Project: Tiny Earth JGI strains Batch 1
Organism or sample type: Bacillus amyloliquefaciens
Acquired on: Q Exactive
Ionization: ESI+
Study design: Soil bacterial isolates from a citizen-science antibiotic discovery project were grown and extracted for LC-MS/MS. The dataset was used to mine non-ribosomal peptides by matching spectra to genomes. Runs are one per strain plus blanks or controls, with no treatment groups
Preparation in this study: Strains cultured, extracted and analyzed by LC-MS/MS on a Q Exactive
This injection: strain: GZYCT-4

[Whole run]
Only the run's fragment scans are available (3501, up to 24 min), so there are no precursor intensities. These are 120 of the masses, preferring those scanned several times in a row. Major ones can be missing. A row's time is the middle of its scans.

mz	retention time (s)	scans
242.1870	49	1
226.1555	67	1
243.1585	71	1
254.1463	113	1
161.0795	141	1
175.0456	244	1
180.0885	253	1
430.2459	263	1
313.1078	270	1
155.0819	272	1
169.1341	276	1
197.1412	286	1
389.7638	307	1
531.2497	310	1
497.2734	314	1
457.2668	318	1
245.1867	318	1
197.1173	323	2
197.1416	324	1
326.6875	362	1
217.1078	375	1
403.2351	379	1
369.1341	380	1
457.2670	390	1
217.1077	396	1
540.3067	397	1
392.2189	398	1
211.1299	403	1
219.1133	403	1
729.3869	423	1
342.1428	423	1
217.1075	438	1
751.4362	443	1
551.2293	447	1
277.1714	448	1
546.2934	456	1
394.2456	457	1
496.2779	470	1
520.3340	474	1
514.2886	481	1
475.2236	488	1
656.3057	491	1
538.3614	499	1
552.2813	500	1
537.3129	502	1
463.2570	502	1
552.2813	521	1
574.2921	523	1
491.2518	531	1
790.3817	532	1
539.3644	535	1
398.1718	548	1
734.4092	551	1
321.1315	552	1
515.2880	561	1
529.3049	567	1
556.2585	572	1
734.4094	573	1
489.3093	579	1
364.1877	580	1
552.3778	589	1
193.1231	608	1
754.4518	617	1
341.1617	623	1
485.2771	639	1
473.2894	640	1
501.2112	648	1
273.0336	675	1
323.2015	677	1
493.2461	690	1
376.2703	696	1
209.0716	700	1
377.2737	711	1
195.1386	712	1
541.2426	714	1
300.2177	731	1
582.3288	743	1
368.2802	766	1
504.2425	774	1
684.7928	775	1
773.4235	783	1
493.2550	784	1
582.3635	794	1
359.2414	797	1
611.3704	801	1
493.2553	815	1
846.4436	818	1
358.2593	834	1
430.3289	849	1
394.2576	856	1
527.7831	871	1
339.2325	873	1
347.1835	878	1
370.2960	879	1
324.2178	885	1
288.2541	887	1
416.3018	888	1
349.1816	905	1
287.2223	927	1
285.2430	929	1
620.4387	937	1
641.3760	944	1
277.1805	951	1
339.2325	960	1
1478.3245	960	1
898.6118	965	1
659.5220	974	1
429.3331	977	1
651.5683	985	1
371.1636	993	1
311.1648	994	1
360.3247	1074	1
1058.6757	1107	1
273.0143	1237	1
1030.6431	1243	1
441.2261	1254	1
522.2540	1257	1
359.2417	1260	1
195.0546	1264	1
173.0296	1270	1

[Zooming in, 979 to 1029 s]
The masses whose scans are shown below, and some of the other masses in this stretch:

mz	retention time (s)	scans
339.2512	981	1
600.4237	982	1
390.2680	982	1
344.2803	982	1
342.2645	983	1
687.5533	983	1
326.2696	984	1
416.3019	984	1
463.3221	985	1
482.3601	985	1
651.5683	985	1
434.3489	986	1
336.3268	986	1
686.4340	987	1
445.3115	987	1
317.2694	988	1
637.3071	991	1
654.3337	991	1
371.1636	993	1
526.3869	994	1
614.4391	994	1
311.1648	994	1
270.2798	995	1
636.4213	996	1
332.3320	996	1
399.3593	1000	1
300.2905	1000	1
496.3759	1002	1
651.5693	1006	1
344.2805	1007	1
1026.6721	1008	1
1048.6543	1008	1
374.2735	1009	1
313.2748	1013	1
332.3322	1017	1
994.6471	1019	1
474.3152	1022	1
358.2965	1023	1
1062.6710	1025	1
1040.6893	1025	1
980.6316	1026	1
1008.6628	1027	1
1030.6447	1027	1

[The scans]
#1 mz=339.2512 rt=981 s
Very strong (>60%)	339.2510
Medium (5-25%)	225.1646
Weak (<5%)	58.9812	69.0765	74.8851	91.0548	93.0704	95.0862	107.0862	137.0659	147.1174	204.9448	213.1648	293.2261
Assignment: Ion formula C18H36NaO4+; adduct and structure open. This ion alone may not settle the call.

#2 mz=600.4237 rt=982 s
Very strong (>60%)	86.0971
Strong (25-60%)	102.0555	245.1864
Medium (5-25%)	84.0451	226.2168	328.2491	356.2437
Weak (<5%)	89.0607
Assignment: Ion C31H58N3O8+, likely [M+H]+ of C31H57N3O8; structure open. Confidence 0.99.
Fragment ions:
  84.0451 C4H6NO+
  86.0971 C5H12N+
  102.0555 C4H8NO2+
  226.2168 C14H28NO+
  245.1864 C12H25N2O3+
  328.2491 C18H34NO4+
  356.2437 C19H34NO5+

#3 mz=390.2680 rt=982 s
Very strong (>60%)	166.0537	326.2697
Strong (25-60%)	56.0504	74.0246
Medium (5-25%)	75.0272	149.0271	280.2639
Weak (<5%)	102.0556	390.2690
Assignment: Ion C20H40NO4S+, likely [M+H]+ of C20H39NO4S; structure open. Confidence 0.99. Likely class: Carboxylic acids and derivatives.
Ranked candidates for C20H39NO4S [M+H]+:
  4-methylsulfinyl-2-(pentadecanoylamino)butanoic acid, CCCCCCCCCCCCCCC(=O)NC(CCS(C)=O)C(=O)O (in silico), p=11%
  other, p=89%
Fragment ions:
  56.0504 C3H6N+
  74.0246 C2H4NO2+
  75.0272 C3H7S+
  102.0556 C4H8NO2+
  149.0271 C5H9O3S+
  166.0537 C5H12NO3S+
  280.2639 C18H34NO+
  326.2697 C19H36NO3+ (CH4OS lost)
  390.2690 C20H40NO4S+ precursor

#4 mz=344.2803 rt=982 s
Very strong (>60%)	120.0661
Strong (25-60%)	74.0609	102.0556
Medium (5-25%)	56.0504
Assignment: Ion formula C19H38NO4+; adduct and structure open. Confidence 1.00.
Fragment ions:
  56.0504 C3H6N+
  74.0609 C3H8NO+
  102.0556 C4H8NO2+
  120.0661 C4H10NO3+

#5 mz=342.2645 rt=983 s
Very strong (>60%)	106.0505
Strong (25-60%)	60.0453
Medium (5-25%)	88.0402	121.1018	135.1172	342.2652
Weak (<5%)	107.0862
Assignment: Ion formula C19H36NO4+; adduct and structure open. Confidence 1.00.
Fragment ions:
  60.0453 C2H6NO+
  88.0402 C3H6NO2+
  106.0505 C3H8NO3+
  107.0862 C8H11+
  121.1018 C9H13+
  135.1172 C10H15+
  342.2652 C19H36NO4+ precursor

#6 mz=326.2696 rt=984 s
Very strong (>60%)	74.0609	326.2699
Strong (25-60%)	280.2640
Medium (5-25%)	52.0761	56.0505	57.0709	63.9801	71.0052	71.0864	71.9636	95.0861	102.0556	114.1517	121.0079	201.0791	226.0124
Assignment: Ion formula C19H36NO3+; adduct and structure open. Confidence 1.00.
Fragment ions:
  56.0505 C3H6N+
  57.0709 C4H9+
  71.0864 C5H11+
  74.0609 C3H8NO+
  95.0861 C7H11+
  102.0556 C4H8NO2+
  280.2640 C18H34NO+ (CH2O2 lost)
  326.2699 C19H36NO3+ precursor

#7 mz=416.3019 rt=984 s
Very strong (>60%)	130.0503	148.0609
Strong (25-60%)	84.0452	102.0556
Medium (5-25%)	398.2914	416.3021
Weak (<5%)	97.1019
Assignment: Ion C22H42NO6+, likely [M+H]+ of C22H41NO6; structure open. Confidence 1.00.
Ranked candidates for C22H41NO6 [M+H]+:
  CCCCCCCCCCCCCCC(O)CC(=O)NC(CCC(=O)O)C(=O)O (in silico), p=19%
  other, p=81%
Fragment ions:
  84.0452 C4H6NO+
  97.1019 C7H13+
  102.0556 C4H8NO2+
  130.0503 C5H8NO3+
  148.0609 C5H10NO4+
  398.2914 C22H40NO5+ (H2O lost)
  416.3021 C22H42NO6+ precursor

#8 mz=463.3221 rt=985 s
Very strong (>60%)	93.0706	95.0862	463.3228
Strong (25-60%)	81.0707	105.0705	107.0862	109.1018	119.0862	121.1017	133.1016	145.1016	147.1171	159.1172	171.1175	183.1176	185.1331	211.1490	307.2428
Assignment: Best ion formula, uncertain: C31H43O3+. Confidence 0.81.
Fragment ions:
  81.0707 C6H9+
  93.0706 C7H9+
  95.0862 C7H11+
  105.0705 C8H9+
  107.0862 C8H11+
  109.1018 C8H13+
  119.0862 C9H11+
  121.1017 C9H13+
  133.1016 C10H13+
  145.1016 C11H13+
  147.1171 C11H15+
  159.1172 C12H15+
  171.1175 C13H15+
  183.1176 C14H15+
  185.1331 C14H17+
  211.1490 C16H19+
  307.2428 C23H31+
  463.3228 C31H43O3+ precursor

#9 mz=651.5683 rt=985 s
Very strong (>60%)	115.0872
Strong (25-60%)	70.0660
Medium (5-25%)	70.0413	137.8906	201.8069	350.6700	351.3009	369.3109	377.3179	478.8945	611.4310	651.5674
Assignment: Ion C39H75N2O5+, likely [M+H]+ of C39H74N2O5; structure open. Confidence 0.95.
Ranked candidates for C39H74N2O5 [M+H]+:
  CCCCCCCCC=CCCCCCCCC(=O)OC(CCCCCCCCCCCCC)CC(=O)NC(CCCN)C(=O)O (in silico), p=12%
  CCCCCCCCC=CCCCCCCCC(=O)OC(CCCCCCCC)CCCCCCC(=O)NC(CCCN)C(=O)O, p=8%
  CCCCCCC=CCCCCCCCC(=O)OC(CCCCCCCCC)CCCCCCCC(=O)NC(CCCN)C(=O)O, p=5%
  other, p=75%
Fragment ions:
  70.0660 C4H8N+
  115.0872 C5H11N2O+
  377.3179 C23H41N2O2+
  651.5674 C39H75N2O5+ precursor

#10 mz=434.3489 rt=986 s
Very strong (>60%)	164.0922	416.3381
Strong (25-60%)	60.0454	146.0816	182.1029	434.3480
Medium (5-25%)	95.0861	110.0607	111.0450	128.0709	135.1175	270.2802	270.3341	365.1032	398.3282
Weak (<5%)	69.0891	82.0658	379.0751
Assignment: Ion C23H48NO6+, likely [M+H]+ of C23H47NO6; structure open. Confidence 0.81.
Fragment ions:
  60.0454 C2H6NO+
  82.0658 C5H8N+
  95.0861 C7H11+
  110.0607 C6H8NO+
  111.0450 C6H7O2+
  128.0709 C6H10NO2+
  135.1175 C10H15+
  146.0816 C6H12NO3+
  164.0922 C6H14NO4+
  182.1029 C6H16NO5+
  270.2802 C17H36NO+
  398.3282 C23H44NO4+ (2 H2O lost)
  416.3381 C23H46NO5+ (H2O lost)
  434.3480 C23H48NO6+ precursor

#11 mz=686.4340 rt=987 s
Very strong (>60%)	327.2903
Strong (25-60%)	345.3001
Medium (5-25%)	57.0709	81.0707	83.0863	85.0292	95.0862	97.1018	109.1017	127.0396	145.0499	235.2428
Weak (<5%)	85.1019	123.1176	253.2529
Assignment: Best ion formula, uncertain: C32H64NO14+.
Fragment ions:
  57.0709 C4H9+
  81.0707 C6H9+
  83.0863 C6H11+
  85.0292 C4H5O2+
  85.1019 C6H13+
  95.0862 C7H11+
  97.1018 C7H13+
  109.1017 C8H13+
  123.1176 C9H15+
  127.0396 C6H7O3+
  145.0499 C6H9O4+
  235.2428 C17H31+
  253.2529 C17H33O+
  327.2903 C20H39O3+

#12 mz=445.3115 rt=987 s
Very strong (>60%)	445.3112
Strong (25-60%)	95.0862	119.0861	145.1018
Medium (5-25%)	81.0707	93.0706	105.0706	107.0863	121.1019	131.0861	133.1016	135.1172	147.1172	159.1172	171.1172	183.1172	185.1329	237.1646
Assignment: Best ion formula, uncertain: C31H41O2+. Confidence 0.55.
Fragment ions:
  81.0707 C6H9+
  93.0706 C7H9+
  95.0862 C7H11+
  105.0706 C8H9+
  107.0863 C8H11+
  119.0861 C9H11+
  121.1019 C9H13+
  131.0861 C10H11+
  133.1016 C10H13+
  135.1172 C10H15+
  145.1018 C11H13+
  147.1172 C11H15+
  159.1172 C12H15+
  171.1172 C13H15+
  183.1172 C14H15+
  185.1329 C14H17+
  237.1646 C18H21+
  445.3112 C31H41O2+ precursor

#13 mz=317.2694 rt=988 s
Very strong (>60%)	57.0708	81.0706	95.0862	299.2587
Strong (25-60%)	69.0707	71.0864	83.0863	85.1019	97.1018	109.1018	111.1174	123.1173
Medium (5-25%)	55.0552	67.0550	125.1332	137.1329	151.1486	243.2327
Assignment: Lipid MG 15:0 (C18H36O4, [M+H]+); chains and positions are not fixed. Confidence 0.92.
Fragment ions:
  55.0552 C4H7+
  57.0708 C4H9+
  67.0550 C5H7+
  69.0707 C5H9+
  71.0864 C5H11+
  81.0706 C6H9+
  83.0863 C6H11+
  85.1019 C6H13+
  95.0862 C7H11+
  97.1018 C7H13+
  109.1018 C8H13+
  111.1174 C8H15+
  123.1173 C9H15+
  125.1332 C9H17+
  137.1329 C10H17+
  151.1486 C11H19+
  243.2327 C15H31O2+ (C3H6O2 lost)
  299.2587 C18H35O3+ (H2O lost)

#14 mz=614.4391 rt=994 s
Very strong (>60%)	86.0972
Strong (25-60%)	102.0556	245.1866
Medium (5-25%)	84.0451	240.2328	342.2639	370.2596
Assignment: Ion C32H60N3O8+, likely [M+H]+ of C32H59N3O8; structure open. Confidence 0.99.
Fragment ions:
  84.0451 C4H6NO+
  86.0972 C5H12N+
  102.0556 C4H8NO2+
  240.2328 C15H30NO+
  245.1866 C12H25N2O3+
  370.2596 C20H36NO5+

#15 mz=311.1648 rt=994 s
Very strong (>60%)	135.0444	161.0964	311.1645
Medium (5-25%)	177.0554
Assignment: Ion formula C20H23O3+; adduct and structure open. Confidence 1.00.
Fragment ions:
  135.0444 C8H7O2+
  161.0964 C11H13O+
  177.0554 C10H9O3+
  311.1645 C20H23O3+ precursor

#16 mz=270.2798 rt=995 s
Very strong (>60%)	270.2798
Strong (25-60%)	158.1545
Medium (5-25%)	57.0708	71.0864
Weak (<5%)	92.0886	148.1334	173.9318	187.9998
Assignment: Ion C17H36NO+, likely [M+H]+ of C17H35NO; structure open. Confidence 0.97.
Ranked candidates for C17H35NO [M+H]+:
  N,N-bis(2-ethylhexyl)formamide, CCCCC(CC)CN(C=O)CC(CC)CCCC, p=28%
  N,N-dioctylformamide, CCCCCCCCN(C=O)CCCCCCCC, p=6%
  N-octylnonanamide, CCCCCCCCNC(=O)CCCCCCCC, p=4%
  other, p=62%
Fragment ions:
  57.0708 C4H9+
  71.0864 C5H11+
  158.1545 C9H20NO+
  270.2798 C17H36NO+ precursor

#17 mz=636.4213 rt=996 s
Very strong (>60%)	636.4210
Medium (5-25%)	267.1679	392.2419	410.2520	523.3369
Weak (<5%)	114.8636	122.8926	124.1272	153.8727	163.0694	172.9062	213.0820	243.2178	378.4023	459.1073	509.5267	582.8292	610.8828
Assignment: Appears at about the same time as scan 14, and together they fit one molecule, C32H59N3O8, as [M+H]+ there and [M+Na]+ here. So this ion is probably C32H59N3NaO8+.

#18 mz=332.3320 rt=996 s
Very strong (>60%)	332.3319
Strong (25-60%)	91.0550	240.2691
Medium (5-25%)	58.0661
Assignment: [M]+ of C23H42N: Benzyl-dimethyl-tetradecylammonium, CCCCCCCCCCCCCC[N+](C)(C)Cc1ccccc1, or an isomer much like it. Confidence 0.97.
Fragment ions:
  58.0661 C3H8N+
  91.0550 C7H7+
  240.2691 C16H34N+ (C7H8 lost)
  332.3319 C23H42N+ precursor

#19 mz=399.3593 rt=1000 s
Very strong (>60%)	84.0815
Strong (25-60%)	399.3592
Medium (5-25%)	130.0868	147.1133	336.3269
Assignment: [M+H]+ of C23H46N2O3: 5-amino-2-(octadecanoylamino)pentanoic acid, CCCCCCCCCCCCCCCCCC(=O)NC(CCCN)C(=O)O, or an isomer much like it. Confidence 0.92.
Fragment ions:
  84.0815 C5H10N+
  130.0868 C6H12NO2+
  147.1133 C6H15N2O2+
  336.3269 C22H42NO+ (CH5NO2 lost)
  399.3592 C23H47N2O3+ precursor

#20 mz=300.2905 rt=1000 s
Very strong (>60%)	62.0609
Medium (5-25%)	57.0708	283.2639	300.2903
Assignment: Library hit: Palmitoylethanolamide; C18H37NO2; [M+H]+; CCCCCCCCCCCCCCCC(=O)NCCO. Shorthand NAE 16:0. Branching and double-bond position are not determined by this spectrum.
Fragment ions:
  57.0708 C4H9+
  62.0609 C2H8NO+
  283.2639 C18H35O2+ (NH3 lost)
  300.2903 C18H38NO2+ precursor

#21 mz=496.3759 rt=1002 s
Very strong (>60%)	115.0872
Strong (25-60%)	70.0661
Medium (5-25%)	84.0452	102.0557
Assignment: Best ion formula, uncertain: C27H50N3O5+. Confidence 0.62.
Fragment ions:
  70.0661 C4H8N+
  84.0452 C4H6NO+
  102.0557 C4H8NO2+
  115.0872 C5H11N2O+

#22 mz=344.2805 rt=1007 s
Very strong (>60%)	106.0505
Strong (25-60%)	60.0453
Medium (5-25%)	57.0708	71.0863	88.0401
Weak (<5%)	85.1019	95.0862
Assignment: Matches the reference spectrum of Ser-C16:0. Formula C19H37NO4, ion [M+H]+, structure CCCCCCCCCCCCCCCC(=O)NC(CO)C(=O)O. Chain, branch and double-bond positions are not determined.
Fragment ions:
  57.0708 C4H9+
  60.0453 C2H6NO+
  71.0863 C5H11+
  85.1019 C6H13+
  88.0401 C3H6NO2+
  95.0862 C7H11+
  106.0505 C3H8NO3+

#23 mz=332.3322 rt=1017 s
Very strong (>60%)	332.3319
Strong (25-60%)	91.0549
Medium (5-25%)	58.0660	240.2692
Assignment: [M]+ of C23H42N: Benzyl-dimethyl-tetradecylammonium, CCCCCCCCCCCCCC[N+](C)(C)Cc1ccccc1, or an isomer much like it. Confidence 0.97.
Fragment ions:
  58.0660 C3H8N+
  91.0549 C7H7+
  240.2692 C16H34N+ (C7H8 lost)
  332.3319 C23H42N+ precursor

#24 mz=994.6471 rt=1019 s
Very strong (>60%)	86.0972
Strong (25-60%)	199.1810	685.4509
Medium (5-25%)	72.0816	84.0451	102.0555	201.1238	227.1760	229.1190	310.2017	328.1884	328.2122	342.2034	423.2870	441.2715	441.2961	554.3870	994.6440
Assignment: Ion C50H88N7O13+, likely [M+H]+ of C50H87N7O13; structure open. Confidence 0.93.
Ranked candidates for C50H87N7O13 [M+H]+:
  CCCCCCCCCC1CC(=O)NC(CCC(=O)O)C(=O)NC(CC(C)C)C(=O)NC(CC(C)C)C(=O)NC(C(C)C)C(=O)NC(CC(=O)O)C(=O)NC(CC(C)C)C(=O)NC(CC(C)C)C(=O)O1, p=23%
  Lipopeptide NO, CC(C)CCCCCCC1CC(=O)NC(CCC(=O)O)C(=O)NC(CC(C)C)C(=O)NC(CC(C)C)C(=O)NC(C(C)C)C(=O)NC(CC(=O)O)C(=O)NC(CC(C)C)C(=O)NC(CC(C)C)C(=O)O1, p=20%
  other, p=57%
Fragment ions:
  72.0816 C4H10N+
  84.0451 C4H6NO+
  86.0972 C5H12N+
  102.0555 C4H8NO2+
  199.1810 C11H23N2O+
  201.1238 C9H17N2O3+
  227.1760 C12H23N2O2+
  229.1190 C10H17N2O4+
  310.2017 C17H28NO4+
  342.2034 C16H28N3O5+
  423.2870 C23H39N2O5+
  554.3870 C34H52NO5+
  994.6440 C50H88N7O13+ precursor

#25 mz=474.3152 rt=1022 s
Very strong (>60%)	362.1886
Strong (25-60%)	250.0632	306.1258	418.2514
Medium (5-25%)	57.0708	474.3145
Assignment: Best ion formula, uncertain: C28H45NO3P+. Confidence 0.72.
Ranked candidates for C28H44NO3P [M+H]+:
  CC(C)(C)c1ccc(OP(N)(=O)Oc2ccc(C(C)(C)C)cc2C(C)(C)C)c(C(C)(C)C)c1 (in silico), p=18%
  other, p=82%
Fragment ions:
  57.0708 C4H9+
  250.0632 C12H13NO3P+
  306.1258 C16H21NO3P+
  362.1886 C20H29NO3P+
  418.2514 C24H37NO3P+ (C4H8 lost)
  474.3145 C28H45NO3P+ precursor

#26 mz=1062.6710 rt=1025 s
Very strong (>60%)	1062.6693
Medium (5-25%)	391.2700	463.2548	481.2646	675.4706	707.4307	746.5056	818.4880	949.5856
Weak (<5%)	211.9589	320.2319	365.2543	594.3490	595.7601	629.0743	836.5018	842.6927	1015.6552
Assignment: [M+Na]+ of C52H93N7O14; a weak lead is CC(C)CCCCCCCCC(O)CC(=O)NC(CCC(=O)O)C(=O)NC(CC(C)C)C(=O)NC(CC(C)C)C(=O)NC(C(=O)NC(CC(=O)O)C(=O)NC(CC(C)C)C(=O)NC(CC(C)C)C(=O)O)C(C)C or something close to it. Confidence 0.50.
Fragment ions:
  320.2319 C16H31N3NaO2+
  949.5856 C46H82N6NaO13+
  1015.6552 C51H90N7NaO12+•
  1062.6693 C52H93N7NaO14+ precursor

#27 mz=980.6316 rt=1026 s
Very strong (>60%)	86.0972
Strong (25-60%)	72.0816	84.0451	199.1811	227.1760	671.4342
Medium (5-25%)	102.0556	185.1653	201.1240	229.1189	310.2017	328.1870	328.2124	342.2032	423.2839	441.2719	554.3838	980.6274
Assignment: [M+H]+ of C49H85N7O13; a weak lead is CC(C)CCCCCCC1CC(=O)NC(CCC(=O)O)C(=O)NC(CC(C)C)C(=O)NC(CC(C)C)C(=O)NC(C(C)C)C(=O)NC(CC(=O)O)C(=O)NC(CC(C)C)C(=O)NC(C(C)C)C(=O)O1 or something close to it. Confidence 0.52.
Ranked candidates for C49H85N7O13 [M+H]+:
  CC(C)CCCCCCC1CC(=O)NC(CCC(=O)O)C(=O)NC(CC(C)C)C(=O)NC(CC(C)C)C(=O)NC(C(C)C)C(=O)NC(CC(=O)O)C(=O)NC(CC(C)C)C(=O)NC(C(C)C)C(=O)O1, p=24%
  CCCCCCCCCC1CC(=O)NC(CCC(=O)O)C(=O)NC(CC(C)C)C(=O)NC(CC(C)C)C(=O)NC(C(C)C)C(=O)NC(CC(=O)O)C(=O)NC(CC(C)C)C(=O)NC(C(C)C)C(=O)O1 (in silico), p=3%
  other, p=73%
Fragment ions:
  72.0816 C4H10N+
  84.0451 C4H6NO+
  86.0972 C5H12N+
  102.0556 C4H8NO2+
  185.1653 C10H21N2O+
  199.1811 C11H23N2O+
  201.1240 C9H17N2O3+
  227.1760 C12H23N2O2+
  229.1189 C10H17N2O4+
  310.2017 C17H28NO4+
  328.1870 C13H24N6O4+•
  328.2124 C17H30NO5+
  342.2032 C16H28N3O5+
  423.2839 C18H39N4O7+
  671.4342 C31H63N2O13+
  980.6274 C49H86N7O13+ precursor

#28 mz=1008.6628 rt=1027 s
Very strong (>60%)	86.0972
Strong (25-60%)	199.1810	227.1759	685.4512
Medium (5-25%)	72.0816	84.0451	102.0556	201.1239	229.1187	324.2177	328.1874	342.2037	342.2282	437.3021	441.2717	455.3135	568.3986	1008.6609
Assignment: Ion C51H90N7O13+, likely [M+H]+ of C51H89N7O13; structure open. Confidence 0.98.
Fragment ions:
  72.0816 C4H10N+
  84.0451 C4H6NO+
  86.0972 C5H12N+
  102.0556 C4H8NO2+
  199.1810 C11H23N2O+
  201.1239 C9H17N2O3+
  227.1759 C12H23N2O2+
  229.1187 C10H17N2O4+
  324.2177 C18H30NO4+
  328.1874 C15H26N3O5+
  342.2037 C16H28N3O5+
  342.2282 C18H32NO5+
  437.3021 C24H41N2O5+
  1008.6609 C51H90N7O13+ precursor

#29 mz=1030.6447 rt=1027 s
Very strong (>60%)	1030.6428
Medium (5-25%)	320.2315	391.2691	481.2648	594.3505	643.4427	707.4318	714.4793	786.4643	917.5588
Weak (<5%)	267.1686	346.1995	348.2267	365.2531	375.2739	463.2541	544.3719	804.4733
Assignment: Ion C51H89N7NaO13+, likely [M+Na]+ of C51H89N7O13; structure open. Confidence 0.99.
Ranked candidates for C51H89N7O13 [M+Na]+:
  Surfactin A, CC(C)CCCCCCCC1CC(=O)NC(CCC(=O)O)C(=O)NC(CC(C)C)C(=O)NC(CC(C)C)C(=O)NC(C(C)C)C(=O)NC(CC(=O)O)C(=O)NC(CC(C)C)C(=O)NC(CC(C)C)C(=O)O1, p=17%
  CCC(C)C1NC(=O)C(CC(C)C)NC(=O)C(CC(=O)O)NC(=O)C(C(C)C)NC(=O)C(CC(C)C)NC(=O)C(CC(C)C)NC(=O)C(CCC(=O)O)NC(=O)CC(CCCCCCCC(C)C)OC1=O, p=8%
  CCC(C)CCCCCCC1CC(=O)NC(CCC(=O)O)C(=O)NC(CC(C)C)C(=O)NC(CC(C)C)C(=O)NC(C(C)C)C(=O)NC(CC(=O)O)C(=O)NC(CC(C)C)C(=O)NC(CC(C)C)C(=O)O1, p=8%
  CCC(C)CCCCCCC1CC(=O)NC(CCC(=O)O)C(=O)NC(CC(C)C)C(=O)NC(CC(C)C)C(=O)NC(C(C)C)C(=O)NC(CC(=O)O)C(=O)NC(CC(C)C)C(=O)NC(C(C)CC)C(=O)O1, p=6%
  Gageostatin C, CCC(C)CC(C)CCCC=CC(=O)NC(CCC(=O)O)C(=O)NC(CC(C)C)C(=O)NC(CC(C)C)C(=O)NC(C(=O)NC(CC(=O)O)C(=O)NC(CC(C)C)C(=O)NC(CC(C)C)C(=O)O)C(C)C, p=3%
  other, p=58%
Fragment ions:
  267.1686 C12H24N2NaO3+
  320.2315 C16H31N3NaO2+
  348.2267 C17H31N3NaO3+
  707.4318 C32H64N2NaO13+
  917.5588 C45H78N6NaO12+
  1030.6428 C51H89N7NaO13+ precursor

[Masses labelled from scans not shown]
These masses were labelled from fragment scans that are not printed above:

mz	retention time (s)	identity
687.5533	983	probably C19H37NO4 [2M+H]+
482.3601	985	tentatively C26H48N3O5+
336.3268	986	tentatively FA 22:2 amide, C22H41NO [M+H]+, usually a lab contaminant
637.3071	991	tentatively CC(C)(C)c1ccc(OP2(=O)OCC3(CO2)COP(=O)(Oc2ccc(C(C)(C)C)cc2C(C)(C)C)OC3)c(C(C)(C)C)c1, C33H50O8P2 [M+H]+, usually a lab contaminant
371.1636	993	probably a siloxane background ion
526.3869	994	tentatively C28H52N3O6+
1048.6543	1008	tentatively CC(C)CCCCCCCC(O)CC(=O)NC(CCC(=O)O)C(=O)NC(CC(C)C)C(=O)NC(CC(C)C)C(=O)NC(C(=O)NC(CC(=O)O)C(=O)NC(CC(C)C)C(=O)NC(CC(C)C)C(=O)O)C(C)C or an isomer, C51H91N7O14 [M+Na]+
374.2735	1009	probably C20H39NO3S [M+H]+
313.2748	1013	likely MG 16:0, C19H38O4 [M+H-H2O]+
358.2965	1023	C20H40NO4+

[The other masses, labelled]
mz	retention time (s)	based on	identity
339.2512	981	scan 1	probably C18H36NaO4+
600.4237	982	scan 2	probably C31H57N3O8 [M+H]+
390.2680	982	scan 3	probably C20H39NO4S [M+H]+
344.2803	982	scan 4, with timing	probably [M+H]+ of the molecule that gives 687.5533 (C19H37NO4)
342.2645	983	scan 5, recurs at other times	C19H36NO4+ (perhaps background, or a peak's tail)
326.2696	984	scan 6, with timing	probably [M+H-H2O]+ of the molecule that gives 687.5533 (C19H37NO4)
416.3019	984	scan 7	probably C22H41NO6 [M+H]+
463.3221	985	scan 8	tentatively C31H43O3+
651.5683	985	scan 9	probably C39H74N2O5 [M+H]+
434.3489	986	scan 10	probably C23H47NO6 [M+H]+
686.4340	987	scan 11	tentatively C32H64NO14+
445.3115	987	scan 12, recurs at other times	tentatively C31H41O2+ (perhaps background, or a peak's tail)
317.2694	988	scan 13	MG 15:0, C18H36O4 [M+H]+
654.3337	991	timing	probably [M+NH4]+ of the molecule that gives 637.3071 (C33H50O8P2), usually a lab contaminant
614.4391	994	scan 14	probably C32H59N3O8 [M+H]+
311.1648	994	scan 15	C20H23O3+
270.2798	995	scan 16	probably C17H35NO [M+H]+
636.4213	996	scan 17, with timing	probably [M+Na]+ of the molecule that gives 614.4391 (C32H59N3O8)
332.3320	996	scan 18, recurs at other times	Benzyl-dimethyl-tetradecylammonium or an isomer, C23H42N [M]+, usually a lab contaminant (perhaps background, or a peak's tail)
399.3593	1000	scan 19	5-amino-2-(octadecanoylamino)pentanoic acid or an isomer, C23H46N2O3 [M+H]+
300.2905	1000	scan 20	putatively Palmitoylethanolamide or an isomer, C18H37NO2 [M+H]+
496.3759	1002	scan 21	tentatively C27H50N3O5+
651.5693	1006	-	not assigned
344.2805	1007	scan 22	putatively Ser-C16:0 or an isomer, C19H37NO4 [M+H]+
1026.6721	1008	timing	probably [M+H]+ of the molecule that gives 1048.6543 (C51H91N7O14)
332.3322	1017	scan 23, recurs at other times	Benzyl-dimethyl-tetradecylammonium or an isomer, C23H42N [M]+, usually a lab contaminant (perhaps background, or a peak's tail)
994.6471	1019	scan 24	probably C50H87N7O13 [M+H]+
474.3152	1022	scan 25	tentatively C28H45NO3P+
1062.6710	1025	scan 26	tentatively CC(C)CCCCCCCCC(O)CC(=O)NC(CCC(=O)O)C(=O)NC(CC(C)C)C(=O)NC(CC(C)C)C(=O)NC(C(=O)NC(CC(=O)O)C(=O)NC(CC(C)C)C(=O)NC(CC(C)C)C(=O)O)C(C)C or an isomer, C52H93N7O14 [M+Na]+
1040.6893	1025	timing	probably [M+H]+ of the molecule that gives 1062.6710 (C52H93N7O14)
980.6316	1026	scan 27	tentatively CC(C)CCCCCCC1CC(=O)NC(CCC(=O)O)C(=O)NC(CC(C)C)C(=O)NC(CC(C)C)C(=O)NC(C(C)C)C(=O)NC(CC(=O)O)C(=O)NC(CC(C)C)C(=O)NC(C(C)C)C(=O)O1 or an isomer, C49H85N7O13 [M+H]+
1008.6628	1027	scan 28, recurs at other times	probably C51H89N7O13 [M+H]+ (perhaps background, or a peak's tail)
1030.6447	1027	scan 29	probably C51H89N7O13 [M+Na]+

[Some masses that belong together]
- At 983 s, 3 masses probably come from one molecule, C19H37NO4: 687.5533 [2M+H]+, 344.2803 [M+H]+ and 326.2696 [M+H-H2O]+.
- At 991 s, 2 masses probably come from one molecule, tentatively CC(C)(C)c1ccc(OP2(=O)OCC3(CO2)COP(=O)(Oc2ccc(C(C)(C)C)cc2C(C)(C)C)OC3)c(C(C)(C)C)c1 (C33H50O8P2), usually a lab contaminant: 637.3071 [M+H]+ and 654.3337 [M+NH4]+.
- At 994 s, 2 masses probably come from one molecule, C32H59N3O8: 614.4391 [M+H]+ and 636.4213 [M+Na]+.
- At 1008 s, 2 masses probably come from one molecule, tentatively CC(C)CCCCCCCC(O)CC(=O)NC(CCC(=O)O)C(=O)NC(CC(C)C)C(=O)NC(CC(C)C)C(=O)NC(C(=O)NC(CC(=O)O)C(=O)NC(CC(C)C)C(=O)NC(CC(C)C)C(=O)O)C(C)C or an isomer (C51H91N7O14): 1048.6543 [M+Na]+ and 1026.6721 [M+H]+.
- At 1025 s, 2 masses probably come from one molecule, tentatively CC(C)CCCCCCCCC(O)CC(=O)NC(CCC(=O)O)C(=O)NC(CC(C)C)C(=O)NC(CC(C)C)C(=O)NC(C(=O)NC(CC(=O)O)C(=O)NC(CC(C)C)C(=O)NC(CC(C)C)C(=O)O)C(C)C or an isomer (C52H93N7O14): 1062.6710 [M+Na]+ and 1040.6893 [M+H]+.